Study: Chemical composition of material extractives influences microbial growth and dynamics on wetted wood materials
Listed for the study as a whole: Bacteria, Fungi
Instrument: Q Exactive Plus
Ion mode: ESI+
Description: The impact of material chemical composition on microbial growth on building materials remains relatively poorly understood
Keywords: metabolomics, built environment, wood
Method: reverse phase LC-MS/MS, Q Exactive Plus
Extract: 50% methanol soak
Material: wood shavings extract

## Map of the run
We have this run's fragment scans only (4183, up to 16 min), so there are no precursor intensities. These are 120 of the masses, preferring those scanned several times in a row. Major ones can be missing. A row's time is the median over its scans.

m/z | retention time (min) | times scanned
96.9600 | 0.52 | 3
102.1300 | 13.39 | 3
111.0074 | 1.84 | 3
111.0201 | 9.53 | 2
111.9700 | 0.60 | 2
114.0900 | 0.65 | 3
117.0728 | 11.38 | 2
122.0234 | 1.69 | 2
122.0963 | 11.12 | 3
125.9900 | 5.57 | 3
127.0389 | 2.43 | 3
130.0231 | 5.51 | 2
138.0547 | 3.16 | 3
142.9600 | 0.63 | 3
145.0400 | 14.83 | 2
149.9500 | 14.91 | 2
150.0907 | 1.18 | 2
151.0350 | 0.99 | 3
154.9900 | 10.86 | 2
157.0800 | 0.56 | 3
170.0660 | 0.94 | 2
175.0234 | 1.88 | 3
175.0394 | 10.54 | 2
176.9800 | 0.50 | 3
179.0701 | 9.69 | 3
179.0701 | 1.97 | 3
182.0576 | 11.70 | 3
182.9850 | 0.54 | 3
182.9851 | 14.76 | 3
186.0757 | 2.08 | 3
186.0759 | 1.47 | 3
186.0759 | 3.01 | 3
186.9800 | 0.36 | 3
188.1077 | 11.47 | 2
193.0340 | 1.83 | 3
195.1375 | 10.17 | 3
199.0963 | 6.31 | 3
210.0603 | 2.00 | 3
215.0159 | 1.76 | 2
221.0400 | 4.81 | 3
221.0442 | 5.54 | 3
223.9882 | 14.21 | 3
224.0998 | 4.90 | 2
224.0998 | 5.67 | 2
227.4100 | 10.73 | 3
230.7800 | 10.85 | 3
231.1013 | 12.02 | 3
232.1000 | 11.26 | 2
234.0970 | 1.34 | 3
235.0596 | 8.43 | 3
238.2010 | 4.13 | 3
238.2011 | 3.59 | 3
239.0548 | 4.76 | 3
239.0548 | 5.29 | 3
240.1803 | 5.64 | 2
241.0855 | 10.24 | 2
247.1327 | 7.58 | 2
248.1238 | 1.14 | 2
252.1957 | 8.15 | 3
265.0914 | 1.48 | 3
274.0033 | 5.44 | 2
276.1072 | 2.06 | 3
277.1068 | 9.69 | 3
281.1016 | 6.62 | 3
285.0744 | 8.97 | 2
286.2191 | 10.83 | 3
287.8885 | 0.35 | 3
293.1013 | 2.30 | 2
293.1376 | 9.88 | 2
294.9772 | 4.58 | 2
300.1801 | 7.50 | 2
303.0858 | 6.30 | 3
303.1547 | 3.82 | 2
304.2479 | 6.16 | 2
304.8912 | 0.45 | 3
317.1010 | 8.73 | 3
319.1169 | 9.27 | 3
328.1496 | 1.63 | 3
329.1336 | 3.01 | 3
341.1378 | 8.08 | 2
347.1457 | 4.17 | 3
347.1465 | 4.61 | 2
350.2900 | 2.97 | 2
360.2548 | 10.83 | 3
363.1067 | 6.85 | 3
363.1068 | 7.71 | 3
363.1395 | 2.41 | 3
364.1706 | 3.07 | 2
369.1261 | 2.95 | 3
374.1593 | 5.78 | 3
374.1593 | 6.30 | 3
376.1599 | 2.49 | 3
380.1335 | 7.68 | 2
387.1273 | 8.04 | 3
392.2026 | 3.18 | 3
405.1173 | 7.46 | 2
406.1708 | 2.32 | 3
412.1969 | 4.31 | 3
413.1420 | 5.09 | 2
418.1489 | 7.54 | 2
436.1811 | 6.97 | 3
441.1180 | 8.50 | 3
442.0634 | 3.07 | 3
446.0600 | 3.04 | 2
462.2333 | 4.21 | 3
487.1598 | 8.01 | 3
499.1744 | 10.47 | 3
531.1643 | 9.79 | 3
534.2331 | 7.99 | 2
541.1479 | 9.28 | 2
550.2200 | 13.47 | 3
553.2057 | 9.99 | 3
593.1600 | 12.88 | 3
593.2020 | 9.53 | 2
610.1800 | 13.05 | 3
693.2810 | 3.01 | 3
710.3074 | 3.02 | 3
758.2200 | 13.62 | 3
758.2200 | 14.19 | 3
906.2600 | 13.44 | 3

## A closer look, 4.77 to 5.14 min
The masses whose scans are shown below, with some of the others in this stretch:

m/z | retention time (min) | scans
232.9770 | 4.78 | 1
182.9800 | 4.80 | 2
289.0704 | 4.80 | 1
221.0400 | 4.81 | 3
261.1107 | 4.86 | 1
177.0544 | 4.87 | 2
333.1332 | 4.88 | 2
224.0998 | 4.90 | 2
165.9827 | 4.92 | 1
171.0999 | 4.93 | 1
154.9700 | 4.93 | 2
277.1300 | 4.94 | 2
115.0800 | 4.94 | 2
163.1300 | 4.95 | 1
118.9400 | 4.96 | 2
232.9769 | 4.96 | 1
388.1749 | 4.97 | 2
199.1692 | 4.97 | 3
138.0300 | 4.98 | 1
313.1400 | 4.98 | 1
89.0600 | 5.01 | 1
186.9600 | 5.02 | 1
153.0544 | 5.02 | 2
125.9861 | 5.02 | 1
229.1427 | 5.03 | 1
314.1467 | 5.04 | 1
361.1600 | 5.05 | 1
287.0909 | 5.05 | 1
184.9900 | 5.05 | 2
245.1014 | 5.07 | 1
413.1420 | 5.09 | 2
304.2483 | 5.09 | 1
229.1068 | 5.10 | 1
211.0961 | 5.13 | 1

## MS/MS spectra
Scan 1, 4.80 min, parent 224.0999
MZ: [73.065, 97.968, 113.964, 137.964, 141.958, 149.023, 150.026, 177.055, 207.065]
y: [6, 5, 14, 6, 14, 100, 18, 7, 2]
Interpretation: [M+H]+ of C12H14O4, probably Diethyl phthalate, CCOC(=O)c1ccccc1C(=O)OCC. Likely class: Benzene and substituted derivatives. The selected precursor is its M+1 isotope peak.

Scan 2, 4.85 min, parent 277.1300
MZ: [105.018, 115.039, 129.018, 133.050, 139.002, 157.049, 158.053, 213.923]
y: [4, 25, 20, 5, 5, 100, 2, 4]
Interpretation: C12H20O7, seen as [M+H]+. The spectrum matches Triethyl citrate, CCOC(=O)CC(O)(CC(=O)OCC)C(=O)OCC (MSI level 2). Class: Organic acids and derivatives > Carboxylic acids and derivatives.
Peaks: 105.018 = C3H5O4+; 115.039 = C5H7O3+; 129.018 = C5H5O4+; 133.050 = C5H9O4+; 157.049 = C7H9O4+

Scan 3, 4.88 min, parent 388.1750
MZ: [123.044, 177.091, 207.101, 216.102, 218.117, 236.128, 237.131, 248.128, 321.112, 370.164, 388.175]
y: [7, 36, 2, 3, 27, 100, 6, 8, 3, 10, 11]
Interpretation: Likely formula C21H25NO6 ([M+H]+, ion C21H26NO6+).
Peaks: 123.044 = C7H7O2+; 177.091 = C11H13O2+; 218.117 = C13H16NO2+; 236.128 = C13H18NO3+; 248.128 = C14H18NO3+; 370.164 = C21H24NO5+ (loss of H2O); 388.175 = C21H26NO6+ (precursor)

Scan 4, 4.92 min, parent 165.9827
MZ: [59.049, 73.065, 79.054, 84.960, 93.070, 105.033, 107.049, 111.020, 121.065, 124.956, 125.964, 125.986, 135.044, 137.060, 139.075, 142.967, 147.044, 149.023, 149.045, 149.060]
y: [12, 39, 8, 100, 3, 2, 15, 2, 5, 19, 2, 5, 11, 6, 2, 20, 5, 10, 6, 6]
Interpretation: Reads as inorganic or metal-containing ion. This scan alone may not settle the call.

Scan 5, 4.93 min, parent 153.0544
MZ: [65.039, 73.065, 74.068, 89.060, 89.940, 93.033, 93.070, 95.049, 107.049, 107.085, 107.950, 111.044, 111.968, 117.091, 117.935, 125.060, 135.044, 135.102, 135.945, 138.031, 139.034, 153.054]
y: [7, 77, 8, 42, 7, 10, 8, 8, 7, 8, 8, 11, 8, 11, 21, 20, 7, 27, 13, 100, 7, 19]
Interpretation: Likely formula C8H8O3 ([M+H]+, ion C8H9O3+).

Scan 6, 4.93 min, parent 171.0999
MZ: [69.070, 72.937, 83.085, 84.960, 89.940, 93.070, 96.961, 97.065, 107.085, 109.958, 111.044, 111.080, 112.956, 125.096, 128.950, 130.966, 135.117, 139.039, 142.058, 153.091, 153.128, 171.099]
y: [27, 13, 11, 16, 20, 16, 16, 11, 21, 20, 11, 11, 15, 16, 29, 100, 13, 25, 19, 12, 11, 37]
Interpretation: Best ion formula, uncertain: C9H15O3+. This scan alone may not settle the call. Much of the strong signal is not assigned to this ion.

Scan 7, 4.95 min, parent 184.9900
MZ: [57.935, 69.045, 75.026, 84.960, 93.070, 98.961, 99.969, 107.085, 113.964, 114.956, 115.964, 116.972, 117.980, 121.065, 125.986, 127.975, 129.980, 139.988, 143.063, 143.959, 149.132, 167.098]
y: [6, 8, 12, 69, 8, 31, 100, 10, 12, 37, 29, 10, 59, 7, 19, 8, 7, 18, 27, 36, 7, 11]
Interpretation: Reads as inorganic or metal-containing ion.

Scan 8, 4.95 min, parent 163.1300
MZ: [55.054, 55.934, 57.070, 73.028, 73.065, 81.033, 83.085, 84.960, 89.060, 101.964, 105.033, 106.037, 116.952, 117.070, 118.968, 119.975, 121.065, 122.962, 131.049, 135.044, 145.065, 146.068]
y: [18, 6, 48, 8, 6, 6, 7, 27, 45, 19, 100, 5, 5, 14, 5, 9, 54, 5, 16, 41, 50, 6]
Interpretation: By mass alone: 89.060 C4H9O2+. No formula scored well. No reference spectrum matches.

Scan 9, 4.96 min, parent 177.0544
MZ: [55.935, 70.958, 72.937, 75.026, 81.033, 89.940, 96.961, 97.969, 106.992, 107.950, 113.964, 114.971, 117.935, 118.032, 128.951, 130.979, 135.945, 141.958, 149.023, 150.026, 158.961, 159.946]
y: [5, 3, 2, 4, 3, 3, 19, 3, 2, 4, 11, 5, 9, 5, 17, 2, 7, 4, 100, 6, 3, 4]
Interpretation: Likely Monoethyl phthalate, CCOC(=O)c1ccccc1C(=O)O or a close isomer (C10H10O4, [M+H-H2O]+).
Peaks: 149.023 = C8H5O3+ (loss of C2H4)
Ranked candidates for C10H10O4 [M+H-H2O]+: Monoethyl phthalate, CCOC(=O)c1ccccc1C(=O)O: 26%; something else: 74%

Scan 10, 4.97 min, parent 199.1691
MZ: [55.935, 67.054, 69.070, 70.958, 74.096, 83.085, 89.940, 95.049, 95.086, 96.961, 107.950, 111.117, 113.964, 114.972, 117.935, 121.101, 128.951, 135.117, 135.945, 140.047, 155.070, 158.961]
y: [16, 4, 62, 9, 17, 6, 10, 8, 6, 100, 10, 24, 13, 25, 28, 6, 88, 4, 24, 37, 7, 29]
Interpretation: Likely formula C12H22O2 ([M+H]+, ion C12H23O2+). Much of the strong signal is not assigned to this ion.

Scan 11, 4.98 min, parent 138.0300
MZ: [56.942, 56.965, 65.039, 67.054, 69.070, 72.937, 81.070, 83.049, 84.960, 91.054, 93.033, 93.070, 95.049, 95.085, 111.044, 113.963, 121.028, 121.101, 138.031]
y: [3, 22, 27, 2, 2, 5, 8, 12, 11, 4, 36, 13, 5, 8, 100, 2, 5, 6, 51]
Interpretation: By mass alone: 65.039 C5H5+. No formula scored well. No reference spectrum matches.

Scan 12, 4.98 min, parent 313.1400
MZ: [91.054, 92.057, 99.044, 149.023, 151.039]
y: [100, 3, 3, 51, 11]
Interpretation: Benzyl butyl phthalate, CCCCOC(=O)c1ccccc1C(=O)OCc1ccccc1 or a close isomer (C19H20O4, [M+H]+). Likely class: Benzene and substituted derivatives.
Peaks: 91.054 = C7H7+; 149.023 = C8H5O3+; 151.039 = C8H7O3+
Ranked candidates for C19H20O4 [M+H]+: Benzyl butyl phthalate, CCCCOC(=O)c1ccccc1C(=O)OCc1ccccc1: 48%; something else: 52%

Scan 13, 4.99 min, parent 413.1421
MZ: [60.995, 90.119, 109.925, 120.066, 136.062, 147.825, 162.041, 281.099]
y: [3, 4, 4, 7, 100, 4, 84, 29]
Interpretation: [M+H]+ of C15H20N6O8; best candidate, uncertain: N6-Threonylcarbamoyladenosine, CC(O)C(NC(=O)Nc1ncnc2c1ncn2C1OC(CO)C(O)C1O)C(=O)O. Likely class: Purine nucleosides.
Peaks: 120.066 = C4H10NO3+; 281.099 = C10H13N6O4+
Ranked candidates for C15H20N6O8 [M+H]+: N6-Threonylcarbamoyladenosine, CC(O)C(NC(=O)Nc1ncnc2c1ncn2C1OC(CO)C(O)C1O)C(=O)O: 50%; something else: 50%

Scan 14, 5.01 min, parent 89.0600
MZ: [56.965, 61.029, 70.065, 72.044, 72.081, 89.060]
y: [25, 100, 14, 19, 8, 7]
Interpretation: Losses from the precursor: C2H4 to 61.029. By mass alone: 61.029 C2H5O2+. No formula scored well. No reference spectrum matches.

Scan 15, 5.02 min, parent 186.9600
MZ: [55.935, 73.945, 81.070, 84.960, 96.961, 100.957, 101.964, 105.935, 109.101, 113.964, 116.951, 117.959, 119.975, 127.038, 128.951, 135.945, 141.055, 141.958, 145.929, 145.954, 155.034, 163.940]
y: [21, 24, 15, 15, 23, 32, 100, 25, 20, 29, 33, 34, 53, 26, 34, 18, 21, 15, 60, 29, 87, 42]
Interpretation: Reads as inorganic or metal-containing ion.

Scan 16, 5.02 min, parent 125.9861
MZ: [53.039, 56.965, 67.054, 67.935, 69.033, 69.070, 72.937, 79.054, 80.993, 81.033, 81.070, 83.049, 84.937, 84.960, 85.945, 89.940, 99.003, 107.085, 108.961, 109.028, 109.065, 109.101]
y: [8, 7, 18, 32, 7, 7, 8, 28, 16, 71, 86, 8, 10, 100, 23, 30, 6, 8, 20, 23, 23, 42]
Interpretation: No formula scored well. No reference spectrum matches.

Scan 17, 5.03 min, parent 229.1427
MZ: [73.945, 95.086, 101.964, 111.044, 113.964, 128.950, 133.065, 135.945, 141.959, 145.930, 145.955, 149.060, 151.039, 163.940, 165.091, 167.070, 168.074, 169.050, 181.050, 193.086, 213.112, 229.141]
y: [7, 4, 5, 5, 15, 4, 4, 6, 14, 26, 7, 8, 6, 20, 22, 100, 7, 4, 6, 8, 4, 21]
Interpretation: Composition C12H21O4+; not identified further. This ion alone may not settle the call.
Peaks: 95.086 = C7H11+; 111.044 = C6H7O2+; 133.065 = C9H9O+; 149.060 = C9H9O2+; 165.091 = C10H13O2+; 167.070 = C9H11O3+; 213.112 = C11H17O4+ (loss of CH4); 229.141 = C12H21O4+ (precursor)

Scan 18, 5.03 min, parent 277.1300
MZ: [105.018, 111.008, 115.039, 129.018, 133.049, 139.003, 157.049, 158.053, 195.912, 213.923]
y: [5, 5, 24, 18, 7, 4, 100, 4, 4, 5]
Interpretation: C12H20O7, seen as [M+H]+. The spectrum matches Triethyl citrate, CCOC(=O)CC(O)(CC(=O)OCC)C(=O)OCC (MSI level 2).
Peaks: 105.018 = C3H5O4+; 111.008 = C5H3O3+; 115.039 = C5H7O3+; 129.018 = C5H5O4+; 133.049 = C5H9O4+; 157.049 = C7H9O4+

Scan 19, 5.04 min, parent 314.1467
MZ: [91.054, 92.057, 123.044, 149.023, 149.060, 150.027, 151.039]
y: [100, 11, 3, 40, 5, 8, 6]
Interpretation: Tentatively Benzyl butyl phthalate, CCCCOC(=O)c1ccccc1C(=O)OCc1ccccc1 or a related isomer (C19H20O4, [M+H]+). Likely class: Benzene and substituted derivatives. The selected precursor is its M+1 isotope peak.

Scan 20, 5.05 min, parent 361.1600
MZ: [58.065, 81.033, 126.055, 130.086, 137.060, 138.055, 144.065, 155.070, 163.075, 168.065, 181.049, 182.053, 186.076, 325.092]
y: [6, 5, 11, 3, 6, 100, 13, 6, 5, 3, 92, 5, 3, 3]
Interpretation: By mass alone: 144.065 C6H10NO3+, 58.065 C3H8N+. Candidate ion formulas, none certain: C15H25N2O8+ 0.16. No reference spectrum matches.

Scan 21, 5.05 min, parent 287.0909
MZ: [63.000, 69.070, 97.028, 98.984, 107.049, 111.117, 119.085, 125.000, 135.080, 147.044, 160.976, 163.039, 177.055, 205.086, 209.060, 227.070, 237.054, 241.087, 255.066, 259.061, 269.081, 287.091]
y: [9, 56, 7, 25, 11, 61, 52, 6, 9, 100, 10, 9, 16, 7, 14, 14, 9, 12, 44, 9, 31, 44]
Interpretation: Likely formula C16H14O5 ([M+H]+, ion C16H15O5+).
Peaks: 69.070 = C5H9+; 97.028 = C5H5O2+; 107.049 = C7H7O+; 119.085 = C9H11+; 135.080 = C9H11O+; 147.044 = C9H7O2+; 163.039 = C9H7O3+; 177.055 = C10H9O3+; 205.086 = C12H13O3+ (loss of C4H2O2); 209.060 = C14H9O2+ (loss of C2H6O3); 227.070 = C14H11O3+ (loss of C2H4O2); 237.054 = C15H9O3+; 241.087 = C15H13O3+ (loss of CH2O2); 255.066 = C15H11O4+ (loss of CH4O); 259.061 = C14H11O5+ (loss of C2H4); 269.081 = C16H13O4+ (loss of H2O); 287.091 = C16H15O5+ (precursor)
Ranked candidates for C16H14O5 [M+H]+: Vesticarpan, COc1ccc2c(c1O)OC1c3ccc(O)cc3OCC21: 20%; Melilitocarpan B, COc1ccc2c(c1O)OCC1c3ccc(O)cc3OC21: 12%; 6alpha-Hydroxymedicarpin, COc1ccc2c(c1)OC1c3ccc(O)cc3OCC21O: 9%; Nissolin, COc1c(O)ccc2c1OC1c3ccc(O)cc3OCC21: 8%; COC12COc3cc(O)ccc3C1Oc1cc(O)ccc12 (in silico): 3%; something else: 48%

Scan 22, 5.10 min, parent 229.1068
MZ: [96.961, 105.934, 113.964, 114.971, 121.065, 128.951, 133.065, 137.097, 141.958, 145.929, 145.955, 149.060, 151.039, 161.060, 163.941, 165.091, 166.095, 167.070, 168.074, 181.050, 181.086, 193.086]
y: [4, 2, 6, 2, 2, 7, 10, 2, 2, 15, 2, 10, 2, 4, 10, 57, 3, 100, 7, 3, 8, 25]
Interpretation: Likely formula C11H16O5 ([M+H]+, ion C11H17O5+).
Peaks: 133.065 = C9H9O+; 149.060 = C9H9O2+; 165.091 = C10H13O2+ (loss of CH2O2 + H2O); 167.070 = C9H11O3+ (loss of C2H6O2); 181.086 = C10H13O3+ (loss of CH4O2); 193.086 = C11H13O3+ (loss of 2 H2O)
Ranked candidates for C11H16O5 [M+H]+: chlamydospordiol, COc1cc(=O)oc(C(C)C(C)O)c1CO: 31%; something else: 69%

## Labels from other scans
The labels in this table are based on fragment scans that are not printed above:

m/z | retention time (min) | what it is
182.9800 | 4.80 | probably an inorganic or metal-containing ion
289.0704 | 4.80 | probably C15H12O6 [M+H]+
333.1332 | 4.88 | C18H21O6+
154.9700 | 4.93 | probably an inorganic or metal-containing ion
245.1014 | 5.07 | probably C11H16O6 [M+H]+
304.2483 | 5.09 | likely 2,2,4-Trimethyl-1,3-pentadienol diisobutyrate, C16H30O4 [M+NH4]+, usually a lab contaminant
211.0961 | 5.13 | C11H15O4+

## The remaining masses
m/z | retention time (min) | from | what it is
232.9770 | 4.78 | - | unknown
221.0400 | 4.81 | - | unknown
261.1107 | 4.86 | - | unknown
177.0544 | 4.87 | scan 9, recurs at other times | likely Monoethyl phthalate or an isomer, C10H10O4 [M+H-H2O]+, usually a lab contaminant (perhaps background, or a peak's tail)
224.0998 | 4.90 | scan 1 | perhaps an isotope peak of C12H15O4+
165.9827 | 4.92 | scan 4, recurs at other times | probably an inorganic or metal-containing ion (perhaps background, or a peak's tail)
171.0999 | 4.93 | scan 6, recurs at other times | tentatively C9H15O3+ (the spectrum may be mixed) (perhaps background, or a peak's tail)
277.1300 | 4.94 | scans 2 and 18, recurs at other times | putatively Triethyl citrate, C12H20O7 [M+H]+, usually a lab contaminant (perhaps background, or a peak's tail)
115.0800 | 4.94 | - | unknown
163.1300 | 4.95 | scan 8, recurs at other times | unknown (perhaps background, or a peak's tail)
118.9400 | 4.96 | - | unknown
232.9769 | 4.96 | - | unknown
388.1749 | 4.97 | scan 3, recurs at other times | probably C21H25NO6 [M+H]+ (perhaps background, or a peak's tail)
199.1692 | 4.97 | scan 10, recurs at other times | probably C12H22O2 [M+H]+ (the spectrum may be mixed) (perhaps background, or a peak's tail)
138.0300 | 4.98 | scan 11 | unknown
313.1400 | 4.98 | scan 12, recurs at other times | Benzyl butyl phthalate or an isomer, C19H20O4 [M+H]+, usually a lab contaminant (perhaps background, or a peak's tail)
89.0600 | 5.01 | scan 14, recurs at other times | unknown (perhaps background, or a peak's tail)
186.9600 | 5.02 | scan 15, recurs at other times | probably an inorganic or metal-containing ion (perhaps background, or a peak's tail)
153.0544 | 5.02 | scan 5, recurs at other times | probably C8H8O3 [M+H]+ (perhaps background, or a peak's tail)
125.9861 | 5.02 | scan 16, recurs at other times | unknown (perhaps background, or a peak's tail)
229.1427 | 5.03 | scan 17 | probably C12H21O4+
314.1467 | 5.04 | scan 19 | perhaps an isotope peak of C19H21O4+
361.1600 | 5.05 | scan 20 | unknown
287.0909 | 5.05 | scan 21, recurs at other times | probably C16H14O5 [M+H]+ (perhaps background, or a peak's tail)
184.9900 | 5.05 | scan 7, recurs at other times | probably an inorganic or metal-containing ion (perhaps background, or a peak's tail)
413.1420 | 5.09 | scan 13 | tentatively N6-Threonylcarbamoyladenosine, C15H20N6O8 [M+H]+
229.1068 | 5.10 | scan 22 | probably C11H16O5 [M+H]+